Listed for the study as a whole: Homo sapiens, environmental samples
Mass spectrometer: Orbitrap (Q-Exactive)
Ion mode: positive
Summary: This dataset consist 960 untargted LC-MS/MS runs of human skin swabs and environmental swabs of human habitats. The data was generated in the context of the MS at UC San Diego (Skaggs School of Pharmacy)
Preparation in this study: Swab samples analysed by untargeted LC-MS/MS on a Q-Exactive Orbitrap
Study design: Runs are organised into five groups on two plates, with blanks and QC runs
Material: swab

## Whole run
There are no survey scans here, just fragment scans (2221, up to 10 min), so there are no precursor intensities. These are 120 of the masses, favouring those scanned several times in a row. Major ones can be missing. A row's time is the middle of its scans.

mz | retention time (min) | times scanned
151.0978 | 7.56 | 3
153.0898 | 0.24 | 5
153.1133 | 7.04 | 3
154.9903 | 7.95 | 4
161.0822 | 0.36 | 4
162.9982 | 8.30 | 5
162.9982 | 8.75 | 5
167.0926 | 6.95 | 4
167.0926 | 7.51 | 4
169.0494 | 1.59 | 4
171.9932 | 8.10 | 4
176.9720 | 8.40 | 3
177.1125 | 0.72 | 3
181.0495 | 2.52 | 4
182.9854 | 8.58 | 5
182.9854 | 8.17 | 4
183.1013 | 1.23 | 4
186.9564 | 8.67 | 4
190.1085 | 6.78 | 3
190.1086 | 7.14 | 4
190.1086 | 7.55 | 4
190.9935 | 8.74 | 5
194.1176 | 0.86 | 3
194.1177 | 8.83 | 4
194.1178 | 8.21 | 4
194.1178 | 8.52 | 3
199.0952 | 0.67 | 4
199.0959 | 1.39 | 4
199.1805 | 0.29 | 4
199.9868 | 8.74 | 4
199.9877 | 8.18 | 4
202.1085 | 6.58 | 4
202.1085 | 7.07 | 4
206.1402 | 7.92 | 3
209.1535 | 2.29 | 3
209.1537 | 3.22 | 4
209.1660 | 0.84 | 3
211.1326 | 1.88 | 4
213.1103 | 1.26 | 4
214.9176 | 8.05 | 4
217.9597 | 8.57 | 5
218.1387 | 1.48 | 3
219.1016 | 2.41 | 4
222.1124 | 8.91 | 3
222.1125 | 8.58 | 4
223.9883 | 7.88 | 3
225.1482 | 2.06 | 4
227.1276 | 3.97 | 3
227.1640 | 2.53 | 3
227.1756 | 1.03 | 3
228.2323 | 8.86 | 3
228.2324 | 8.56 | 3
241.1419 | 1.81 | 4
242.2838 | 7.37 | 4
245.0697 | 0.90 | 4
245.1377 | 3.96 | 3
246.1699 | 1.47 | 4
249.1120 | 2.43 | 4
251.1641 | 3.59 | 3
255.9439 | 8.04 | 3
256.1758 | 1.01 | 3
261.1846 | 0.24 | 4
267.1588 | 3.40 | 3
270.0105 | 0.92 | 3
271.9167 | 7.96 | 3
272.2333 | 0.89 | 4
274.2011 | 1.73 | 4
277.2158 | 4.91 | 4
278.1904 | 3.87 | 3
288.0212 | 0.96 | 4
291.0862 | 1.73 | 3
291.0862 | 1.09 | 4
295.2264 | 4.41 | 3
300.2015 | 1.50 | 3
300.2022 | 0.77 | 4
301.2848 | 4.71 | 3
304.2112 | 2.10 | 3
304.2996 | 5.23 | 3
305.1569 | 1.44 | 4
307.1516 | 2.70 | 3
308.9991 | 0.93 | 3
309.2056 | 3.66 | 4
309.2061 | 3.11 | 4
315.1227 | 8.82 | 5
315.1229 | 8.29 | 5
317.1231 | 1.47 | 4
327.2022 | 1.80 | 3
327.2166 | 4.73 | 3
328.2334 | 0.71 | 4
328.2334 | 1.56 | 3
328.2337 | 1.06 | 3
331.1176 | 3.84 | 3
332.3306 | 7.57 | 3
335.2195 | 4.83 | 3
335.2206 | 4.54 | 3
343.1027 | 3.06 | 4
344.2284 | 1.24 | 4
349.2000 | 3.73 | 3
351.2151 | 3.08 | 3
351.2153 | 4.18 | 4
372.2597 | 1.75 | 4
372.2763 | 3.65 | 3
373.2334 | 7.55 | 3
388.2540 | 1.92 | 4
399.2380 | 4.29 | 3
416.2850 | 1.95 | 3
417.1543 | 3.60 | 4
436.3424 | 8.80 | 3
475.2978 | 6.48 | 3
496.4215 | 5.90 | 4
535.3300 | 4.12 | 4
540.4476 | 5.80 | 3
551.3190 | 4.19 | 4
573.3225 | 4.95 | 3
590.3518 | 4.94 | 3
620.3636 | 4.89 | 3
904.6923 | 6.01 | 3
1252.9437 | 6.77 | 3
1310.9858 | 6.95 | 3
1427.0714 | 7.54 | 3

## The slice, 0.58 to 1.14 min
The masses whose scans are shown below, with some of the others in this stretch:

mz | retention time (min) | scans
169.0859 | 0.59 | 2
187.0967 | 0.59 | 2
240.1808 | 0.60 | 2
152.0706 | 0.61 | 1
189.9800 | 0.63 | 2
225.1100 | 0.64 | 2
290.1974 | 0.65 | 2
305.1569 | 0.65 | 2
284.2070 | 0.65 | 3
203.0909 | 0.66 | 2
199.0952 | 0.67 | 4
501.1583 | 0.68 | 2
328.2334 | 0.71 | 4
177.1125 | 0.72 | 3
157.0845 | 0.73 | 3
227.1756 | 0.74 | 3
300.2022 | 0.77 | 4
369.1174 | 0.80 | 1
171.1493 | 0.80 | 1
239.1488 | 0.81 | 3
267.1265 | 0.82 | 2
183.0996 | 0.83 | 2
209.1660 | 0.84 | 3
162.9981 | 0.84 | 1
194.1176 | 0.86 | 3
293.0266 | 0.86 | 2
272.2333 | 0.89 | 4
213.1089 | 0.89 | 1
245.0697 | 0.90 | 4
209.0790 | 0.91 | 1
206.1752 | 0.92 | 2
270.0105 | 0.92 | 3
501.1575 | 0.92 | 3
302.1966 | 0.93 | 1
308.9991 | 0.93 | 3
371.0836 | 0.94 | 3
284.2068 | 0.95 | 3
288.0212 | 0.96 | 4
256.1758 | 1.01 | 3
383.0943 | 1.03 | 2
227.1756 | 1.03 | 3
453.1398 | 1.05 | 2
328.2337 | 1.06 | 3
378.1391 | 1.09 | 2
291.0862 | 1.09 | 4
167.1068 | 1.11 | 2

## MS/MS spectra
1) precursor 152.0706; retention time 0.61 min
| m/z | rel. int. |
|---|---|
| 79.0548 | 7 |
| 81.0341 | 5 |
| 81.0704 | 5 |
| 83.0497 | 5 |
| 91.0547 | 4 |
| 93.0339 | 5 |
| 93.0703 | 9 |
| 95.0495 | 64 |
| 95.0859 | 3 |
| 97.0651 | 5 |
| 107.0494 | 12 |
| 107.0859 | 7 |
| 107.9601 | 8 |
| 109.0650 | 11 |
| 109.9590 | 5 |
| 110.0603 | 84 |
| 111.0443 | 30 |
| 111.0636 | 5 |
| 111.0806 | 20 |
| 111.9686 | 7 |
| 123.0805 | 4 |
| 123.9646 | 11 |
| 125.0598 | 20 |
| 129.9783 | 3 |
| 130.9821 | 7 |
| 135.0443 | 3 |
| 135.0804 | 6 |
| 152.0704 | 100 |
Composition C8H10NO2+; not identified further. Confidence 1.00.

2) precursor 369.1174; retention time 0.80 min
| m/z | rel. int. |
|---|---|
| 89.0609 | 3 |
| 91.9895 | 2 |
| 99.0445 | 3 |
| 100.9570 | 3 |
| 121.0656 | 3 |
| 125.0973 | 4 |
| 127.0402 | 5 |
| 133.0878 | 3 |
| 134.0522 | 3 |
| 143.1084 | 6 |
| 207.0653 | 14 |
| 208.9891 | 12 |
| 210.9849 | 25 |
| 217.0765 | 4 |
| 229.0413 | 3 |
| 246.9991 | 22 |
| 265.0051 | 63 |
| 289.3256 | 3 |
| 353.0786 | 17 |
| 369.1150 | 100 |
Neutral losses: C6H10O5 to 207.0653. Composition C15H22NaO9+; not identified further. A better scan would help confirm this.

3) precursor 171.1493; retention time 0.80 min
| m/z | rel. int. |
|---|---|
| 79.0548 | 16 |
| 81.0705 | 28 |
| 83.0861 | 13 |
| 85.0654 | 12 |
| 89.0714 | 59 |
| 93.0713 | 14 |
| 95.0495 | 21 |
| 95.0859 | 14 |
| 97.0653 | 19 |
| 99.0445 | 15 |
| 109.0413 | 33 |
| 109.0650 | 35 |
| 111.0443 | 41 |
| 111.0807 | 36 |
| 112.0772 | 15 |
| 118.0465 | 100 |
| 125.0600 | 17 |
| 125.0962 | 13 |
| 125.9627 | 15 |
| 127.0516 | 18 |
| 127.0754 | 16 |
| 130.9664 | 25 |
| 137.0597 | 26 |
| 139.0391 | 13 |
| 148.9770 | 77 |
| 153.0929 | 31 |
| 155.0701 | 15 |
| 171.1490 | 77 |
Neutral losses: C3H9N to 112.0772. Ion formula probably C9H19N2O+. A better scan would help confirm this. Much of the strong signal is not assigned to this ion.

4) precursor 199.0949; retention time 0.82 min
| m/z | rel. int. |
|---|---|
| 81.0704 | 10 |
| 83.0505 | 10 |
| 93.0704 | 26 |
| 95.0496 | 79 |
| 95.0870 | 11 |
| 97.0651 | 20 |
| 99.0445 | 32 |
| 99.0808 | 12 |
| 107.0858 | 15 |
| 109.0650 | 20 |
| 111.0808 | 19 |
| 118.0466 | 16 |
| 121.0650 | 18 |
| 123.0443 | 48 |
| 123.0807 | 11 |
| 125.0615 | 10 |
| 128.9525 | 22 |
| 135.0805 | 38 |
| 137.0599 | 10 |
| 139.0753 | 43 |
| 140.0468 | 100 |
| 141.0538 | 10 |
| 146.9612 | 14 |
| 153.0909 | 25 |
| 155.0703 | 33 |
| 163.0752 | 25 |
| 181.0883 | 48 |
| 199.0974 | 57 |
Neutral losses: 2 H2O to 163.0752, CH2O2 to 153.0909. Low-mass fragments fit 123.0443 C7H7O2+, 111.0808 C7H11O+, 109.0650 C7H9O+, 99.0445 C5H7O2+, 97.0651 C6H9O+. No formula scored well. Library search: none.

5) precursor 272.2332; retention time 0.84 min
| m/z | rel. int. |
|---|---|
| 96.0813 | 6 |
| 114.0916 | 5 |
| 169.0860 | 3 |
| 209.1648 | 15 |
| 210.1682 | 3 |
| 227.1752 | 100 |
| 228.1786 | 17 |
Neutral losses: C2H7N to 227.1752. Low-mass fragments fit 114.0916 C6H12NO+, 96.0813 C6H10N+. Tentative formulas, best first: C14H30N3O2+, score 0.50. Top candidate: [M+H]+ of C14H29N3O2. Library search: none.

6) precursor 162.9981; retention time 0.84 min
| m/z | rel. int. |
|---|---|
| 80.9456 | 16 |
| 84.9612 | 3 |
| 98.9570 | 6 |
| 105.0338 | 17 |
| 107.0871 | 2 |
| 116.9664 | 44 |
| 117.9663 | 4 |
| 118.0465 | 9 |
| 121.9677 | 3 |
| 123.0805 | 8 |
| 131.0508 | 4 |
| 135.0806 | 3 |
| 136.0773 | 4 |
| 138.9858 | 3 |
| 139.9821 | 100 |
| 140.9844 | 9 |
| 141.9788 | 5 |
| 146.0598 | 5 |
Reads as inorganic or metal-containing ion. Confidence 0.80.

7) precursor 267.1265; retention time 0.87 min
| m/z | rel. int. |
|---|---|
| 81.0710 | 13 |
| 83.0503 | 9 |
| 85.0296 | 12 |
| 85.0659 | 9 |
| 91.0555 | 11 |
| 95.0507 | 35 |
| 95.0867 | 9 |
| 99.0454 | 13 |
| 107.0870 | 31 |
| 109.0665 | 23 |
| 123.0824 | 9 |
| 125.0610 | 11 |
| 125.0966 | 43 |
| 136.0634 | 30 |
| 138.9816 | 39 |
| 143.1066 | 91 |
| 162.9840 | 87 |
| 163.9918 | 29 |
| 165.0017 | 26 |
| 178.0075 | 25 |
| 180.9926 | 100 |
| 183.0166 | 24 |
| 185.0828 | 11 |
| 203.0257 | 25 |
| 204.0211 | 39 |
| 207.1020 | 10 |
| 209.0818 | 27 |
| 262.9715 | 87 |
No formula scored well. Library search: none.

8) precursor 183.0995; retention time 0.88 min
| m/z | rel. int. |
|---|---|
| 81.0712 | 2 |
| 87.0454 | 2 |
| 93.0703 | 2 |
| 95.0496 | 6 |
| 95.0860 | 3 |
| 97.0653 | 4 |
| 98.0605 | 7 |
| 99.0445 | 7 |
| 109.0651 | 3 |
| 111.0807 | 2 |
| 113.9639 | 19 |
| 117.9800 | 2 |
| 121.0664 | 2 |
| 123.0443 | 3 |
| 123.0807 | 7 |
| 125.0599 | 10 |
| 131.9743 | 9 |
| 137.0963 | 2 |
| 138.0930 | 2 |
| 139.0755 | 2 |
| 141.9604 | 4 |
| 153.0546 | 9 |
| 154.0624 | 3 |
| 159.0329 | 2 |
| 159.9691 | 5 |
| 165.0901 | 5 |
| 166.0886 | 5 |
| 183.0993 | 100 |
Neutral losses: H2O to 165.0901. Low-mass fragments fit 125.0599 C7H9O2+, 123.0443 C7H7O2+, 111.0807 C7H11O+, 109.0651 C7H9O+. No formula scored well. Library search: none.

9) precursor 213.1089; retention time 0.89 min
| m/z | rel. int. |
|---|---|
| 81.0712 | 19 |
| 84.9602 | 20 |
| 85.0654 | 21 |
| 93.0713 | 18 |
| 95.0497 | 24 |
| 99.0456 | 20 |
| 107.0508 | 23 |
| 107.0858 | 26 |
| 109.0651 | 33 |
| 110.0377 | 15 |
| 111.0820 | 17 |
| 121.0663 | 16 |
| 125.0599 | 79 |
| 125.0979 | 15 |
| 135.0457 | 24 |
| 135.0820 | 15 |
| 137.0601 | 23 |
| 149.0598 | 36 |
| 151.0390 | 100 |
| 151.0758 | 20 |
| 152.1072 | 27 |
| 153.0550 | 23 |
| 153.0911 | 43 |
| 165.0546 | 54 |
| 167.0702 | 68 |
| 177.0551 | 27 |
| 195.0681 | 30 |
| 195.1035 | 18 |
Low-mass fragments fit 85.0654 C5H9O+. No formula scored well. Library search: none.

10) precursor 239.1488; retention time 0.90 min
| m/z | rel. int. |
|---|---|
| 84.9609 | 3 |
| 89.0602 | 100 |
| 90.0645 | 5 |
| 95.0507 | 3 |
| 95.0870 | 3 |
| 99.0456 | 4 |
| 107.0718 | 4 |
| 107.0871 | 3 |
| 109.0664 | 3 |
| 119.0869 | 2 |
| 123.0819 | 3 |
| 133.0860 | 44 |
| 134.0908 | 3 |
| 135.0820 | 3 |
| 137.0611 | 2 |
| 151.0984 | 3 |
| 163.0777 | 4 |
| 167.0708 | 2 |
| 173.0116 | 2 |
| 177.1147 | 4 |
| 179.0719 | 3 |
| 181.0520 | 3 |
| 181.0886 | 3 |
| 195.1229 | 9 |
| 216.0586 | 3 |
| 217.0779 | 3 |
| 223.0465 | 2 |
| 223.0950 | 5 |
Tentatively pentaethylene glycol, OCCOCCOCCOCCOCCO (C10H22O6, [M+H]+). Confidence 0.51.
Ranked candidates for C10H22O6 [M+H]+: 0.51 pentaethylene glycol, OCCOCCOCCOCCOCCO | 0.49 other

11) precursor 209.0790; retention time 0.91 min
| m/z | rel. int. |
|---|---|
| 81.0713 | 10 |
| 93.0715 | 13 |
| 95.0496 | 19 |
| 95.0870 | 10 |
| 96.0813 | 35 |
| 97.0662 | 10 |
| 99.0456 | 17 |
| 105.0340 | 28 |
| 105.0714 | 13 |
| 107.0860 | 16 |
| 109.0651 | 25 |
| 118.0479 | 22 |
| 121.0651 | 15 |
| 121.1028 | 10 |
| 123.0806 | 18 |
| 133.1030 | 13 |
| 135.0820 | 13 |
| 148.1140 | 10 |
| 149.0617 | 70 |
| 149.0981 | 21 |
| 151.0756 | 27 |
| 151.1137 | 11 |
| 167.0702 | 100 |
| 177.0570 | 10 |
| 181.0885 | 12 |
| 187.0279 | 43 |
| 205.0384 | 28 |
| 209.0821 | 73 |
Low-mass fragments fit 109.0651 C7H9O+, 107.0860 C8H11+, 95.0496 C6H7O+. No formula scored well. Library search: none.

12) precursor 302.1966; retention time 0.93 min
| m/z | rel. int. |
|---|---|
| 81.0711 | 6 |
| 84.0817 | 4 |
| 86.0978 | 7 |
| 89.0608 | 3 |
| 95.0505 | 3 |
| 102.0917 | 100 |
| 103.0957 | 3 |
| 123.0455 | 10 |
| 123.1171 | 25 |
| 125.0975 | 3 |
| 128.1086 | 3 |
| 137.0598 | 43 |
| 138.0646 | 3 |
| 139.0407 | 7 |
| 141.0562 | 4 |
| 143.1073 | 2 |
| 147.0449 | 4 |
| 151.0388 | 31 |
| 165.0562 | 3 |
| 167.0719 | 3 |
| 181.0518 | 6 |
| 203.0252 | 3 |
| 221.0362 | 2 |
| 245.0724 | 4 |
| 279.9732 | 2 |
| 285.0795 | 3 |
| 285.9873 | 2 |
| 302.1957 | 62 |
Tentatively CC1(C)CC(OC(=O)CCC(=O)O)CC(C)(C)N1CCO (C15H27NO5, [M+H]+). Confidence 0.69.
Ranked candidates for C15H27NO5 [M+H]+: 0.69 CC1(C)CC(OC(=O)CCC(=O)O)CC(C)(C)N1CCO | 0.31 other

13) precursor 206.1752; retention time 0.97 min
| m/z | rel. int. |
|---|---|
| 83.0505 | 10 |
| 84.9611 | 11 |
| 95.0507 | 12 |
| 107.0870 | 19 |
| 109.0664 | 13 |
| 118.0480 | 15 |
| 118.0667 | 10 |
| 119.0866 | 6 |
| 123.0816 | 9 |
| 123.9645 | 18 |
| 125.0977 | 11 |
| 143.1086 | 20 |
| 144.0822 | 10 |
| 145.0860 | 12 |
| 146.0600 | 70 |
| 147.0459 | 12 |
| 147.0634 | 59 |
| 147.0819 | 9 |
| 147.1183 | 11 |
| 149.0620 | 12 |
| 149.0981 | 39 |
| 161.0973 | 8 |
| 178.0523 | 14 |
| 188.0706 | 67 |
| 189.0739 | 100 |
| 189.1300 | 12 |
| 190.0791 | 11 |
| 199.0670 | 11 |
Ion formula probably C10H24NO3+. Much of the strong signal is not assigned to this ion.

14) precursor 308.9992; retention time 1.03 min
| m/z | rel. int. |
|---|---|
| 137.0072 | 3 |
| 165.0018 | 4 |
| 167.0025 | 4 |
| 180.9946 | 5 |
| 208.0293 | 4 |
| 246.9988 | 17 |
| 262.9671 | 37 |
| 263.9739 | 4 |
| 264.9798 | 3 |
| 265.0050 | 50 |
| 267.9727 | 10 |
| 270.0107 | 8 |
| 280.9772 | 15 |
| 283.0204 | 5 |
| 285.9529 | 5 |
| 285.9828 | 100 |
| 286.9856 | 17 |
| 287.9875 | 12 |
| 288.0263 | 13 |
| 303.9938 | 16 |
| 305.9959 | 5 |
Reads as iron adduct ion (FeC11H13N2O3S+). Confidence 0.74.

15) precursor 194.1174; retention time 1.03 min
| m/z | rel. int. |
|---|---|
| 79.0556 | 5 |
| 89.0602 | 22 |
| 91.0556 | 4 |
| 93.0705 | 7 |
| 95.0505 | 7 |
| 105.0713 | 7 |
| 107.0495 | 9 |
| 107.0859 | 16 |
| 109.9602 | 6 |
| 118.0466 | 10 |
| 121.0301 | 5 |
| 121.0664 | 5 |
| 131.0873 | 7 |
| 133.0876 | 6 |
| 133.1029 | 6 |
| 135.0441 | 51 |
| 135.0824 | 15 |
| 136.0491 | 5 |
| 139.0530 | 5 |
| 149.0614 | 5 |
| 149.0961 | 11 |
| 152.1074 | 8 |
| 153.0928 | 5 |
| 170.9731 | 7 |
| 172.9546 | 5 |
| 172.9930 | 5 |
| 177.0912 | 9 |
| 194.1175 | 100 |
Neutral losses: NH3 to 177.0912, C2H2O to 152.1074, CH3NO to 149.0961, C3H9N to 135.0441. Likely formula C11H15NO2 ([M+H]+, ion C11H16NO2+). Confidence 0.76.

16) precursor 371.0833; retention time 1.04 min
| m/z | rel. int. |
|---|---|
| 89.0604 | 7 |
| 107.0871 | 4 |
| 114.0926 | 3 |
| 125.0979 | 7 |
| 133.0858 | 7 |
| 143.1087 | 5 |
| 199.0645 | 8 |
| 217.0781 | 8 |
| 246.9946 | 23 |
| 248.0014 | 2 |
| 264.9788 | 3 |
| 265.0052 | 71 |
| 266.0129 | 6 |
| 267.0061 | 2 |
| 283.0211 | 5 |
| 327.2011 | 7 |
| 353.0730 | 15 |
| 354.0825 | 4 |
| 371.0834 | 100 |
Neutral losses: H2O to 353.0730. Low-mass fragments fit 89.0604 C4H9O2+. Tentative formulas, best first: C19H13F2N2O4+, score 0.70. Top candidate: [M+H]+ of C19H12F2N2O4. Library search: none.

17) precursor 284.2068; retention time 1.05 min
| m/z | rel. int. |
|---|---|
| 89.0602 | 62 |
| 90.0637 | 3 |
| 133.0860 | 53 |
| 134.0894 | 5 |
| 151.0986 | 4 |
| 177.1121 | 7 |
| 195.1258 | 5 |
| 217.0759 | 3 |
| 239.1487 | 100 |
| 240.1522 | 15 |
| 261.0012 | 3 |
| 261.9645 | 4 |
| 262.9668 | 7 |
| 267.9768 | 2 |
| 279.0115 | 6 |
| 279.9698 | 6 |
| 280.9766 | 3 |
Neutral losses: C2H7N to 239.1487. Likely formula C12H26O6 ([M+NH4]+, ion C12H30NO6+). A better scan would help confirm this. Confidence 0.71.

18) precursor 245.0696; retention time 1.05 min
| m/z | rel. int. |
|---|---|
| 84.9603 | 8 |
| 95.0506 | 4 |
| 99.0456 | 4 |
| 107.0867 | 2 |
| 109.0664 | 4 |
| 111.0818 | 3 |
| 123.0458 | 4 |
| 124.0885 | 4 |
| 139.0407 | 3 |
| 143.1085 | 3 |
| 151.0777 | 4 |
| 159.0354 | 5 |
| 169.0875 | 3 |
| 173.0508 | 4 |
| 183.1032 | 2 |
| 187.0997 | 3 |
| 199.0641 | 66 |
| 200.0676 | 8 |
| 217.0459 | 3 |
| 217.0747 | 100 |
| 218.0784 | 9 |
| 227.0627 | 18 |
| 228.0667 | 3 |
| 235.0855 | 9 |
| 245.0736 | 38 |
Reads as metal adduct ion. Confidence 0.85.

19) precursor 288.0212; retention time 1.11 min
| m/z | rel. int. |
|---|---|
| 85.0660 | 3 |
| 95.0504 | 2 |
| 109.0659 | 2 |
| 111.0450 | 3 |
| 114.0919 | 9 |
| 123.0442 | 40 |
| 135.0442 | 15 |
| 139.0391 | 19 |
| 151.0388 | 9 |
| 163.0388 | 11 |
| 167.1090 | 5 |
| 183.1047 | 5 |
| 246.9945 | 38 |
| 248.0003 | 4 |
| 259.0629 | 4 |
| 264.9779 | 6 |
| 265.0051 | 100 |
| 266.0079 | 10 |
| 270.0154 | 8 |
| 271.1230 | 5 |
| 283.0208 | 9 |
No formula scored well. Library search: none.

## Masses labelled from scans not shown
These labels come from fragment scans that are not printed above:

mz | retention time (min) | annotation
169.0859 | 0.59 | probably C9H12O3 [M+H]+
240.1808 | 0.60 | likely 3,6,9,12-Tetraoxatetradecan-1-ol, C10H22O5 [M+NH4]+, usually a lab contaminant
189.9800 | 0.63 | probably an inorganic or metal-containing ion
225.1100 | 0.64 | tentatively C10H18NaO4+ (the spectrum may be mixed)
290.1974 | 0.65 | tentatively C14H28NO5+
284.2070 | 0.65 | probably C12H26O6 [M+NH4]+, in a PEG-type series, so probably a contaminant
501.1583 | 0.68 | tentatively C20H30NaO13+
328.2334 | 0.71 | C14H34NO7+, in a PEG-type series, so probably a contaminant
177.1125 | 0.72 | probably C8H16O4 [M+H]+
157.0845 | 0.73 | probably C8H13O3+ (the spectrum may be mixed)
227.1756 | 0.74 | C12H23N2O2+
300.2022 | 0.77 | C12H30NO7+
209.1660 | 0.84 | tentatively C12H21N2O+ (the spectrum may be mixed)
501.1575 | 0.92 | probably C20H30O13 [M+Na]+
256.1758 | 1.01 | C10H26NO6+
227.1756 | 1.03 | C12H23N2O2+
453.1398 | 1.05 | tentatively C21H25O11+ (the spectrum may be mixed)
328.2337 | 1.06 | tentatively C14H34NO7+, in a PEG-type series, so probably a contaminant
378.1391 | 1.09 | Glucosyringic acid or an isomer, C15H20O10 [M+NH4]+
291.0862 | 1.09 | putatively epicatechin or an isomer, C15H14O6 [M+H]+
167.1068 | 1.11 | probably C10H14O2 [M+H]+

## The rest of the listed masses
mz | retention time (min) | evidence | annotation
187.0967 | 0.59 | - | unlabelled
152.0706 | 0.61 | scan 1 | C8H10NO2+
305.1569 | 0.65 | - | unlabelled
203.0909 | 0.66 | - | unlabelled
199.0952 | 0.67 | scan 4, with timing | probably [M+Na]+ of the molecule that gives 177.1125 (C8H16O4)
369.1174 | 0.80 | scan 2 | probably C15H22NaO9+
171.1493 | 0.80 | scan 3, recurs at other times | tentatively C9H19N2O+ (the spectrum may be mixed) (perhaps background, or a peak's tail)
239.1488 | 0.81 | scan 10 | tentatively pentaethylene glycol, C10H22O6 [M+H]+, usually a lab contaminant
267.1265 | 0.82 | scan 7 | unlabelled
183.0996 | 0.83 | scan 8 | unlabelled
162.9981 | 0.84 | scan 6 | probably an inorganic or metal-containing ion
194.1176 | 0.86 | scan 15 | probably C11H15NO2 [M+H]+
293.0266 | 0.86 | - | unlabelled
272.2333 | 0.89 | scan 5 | unlabelled
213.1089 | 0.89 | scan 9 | unlabelled
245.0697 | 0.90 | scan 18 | probably a metal adduct ion
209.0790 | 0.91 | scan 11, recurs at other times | unlabelled (perhaps background, or a peak's tail)
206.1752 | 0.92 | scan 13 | tentatively C10H24NO3+ (the spectrum may be mixed)
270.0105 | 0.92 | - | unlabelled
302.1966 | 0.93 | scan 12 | tentatively CC1(C)CC(OC(=O)CCC(=O)O)CC(C)(C)N1CCO, C15H27NO5 [M+H]+, usually a lab contaminant
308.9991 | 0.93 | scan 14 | probably an iron adduct ion
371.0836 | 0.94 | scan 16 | unlabelled
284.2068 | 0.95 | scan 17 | probably C12H26O6 [M+NH4]+, in a PEG-type series, so probably a contaminant
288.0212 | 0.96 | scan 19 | unlabelled
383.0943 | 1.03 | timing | probably [M+Na]+ of the molecule that gives 378.1391 (Glucosyringic acid or an isomer)

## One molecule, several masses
- At 0.72 min, 2 masses probably come from one molecule, C8H16O4: 177.1125 [M+H]+ and 199.0952 [M+Na]+.
- At 1.09 min, 2 masses probably come from one molecule, Glucosyringic acid or an isomer (C15H20O10): 378.1391 [M+NH4]+ and 383.0943 [M+Na]+.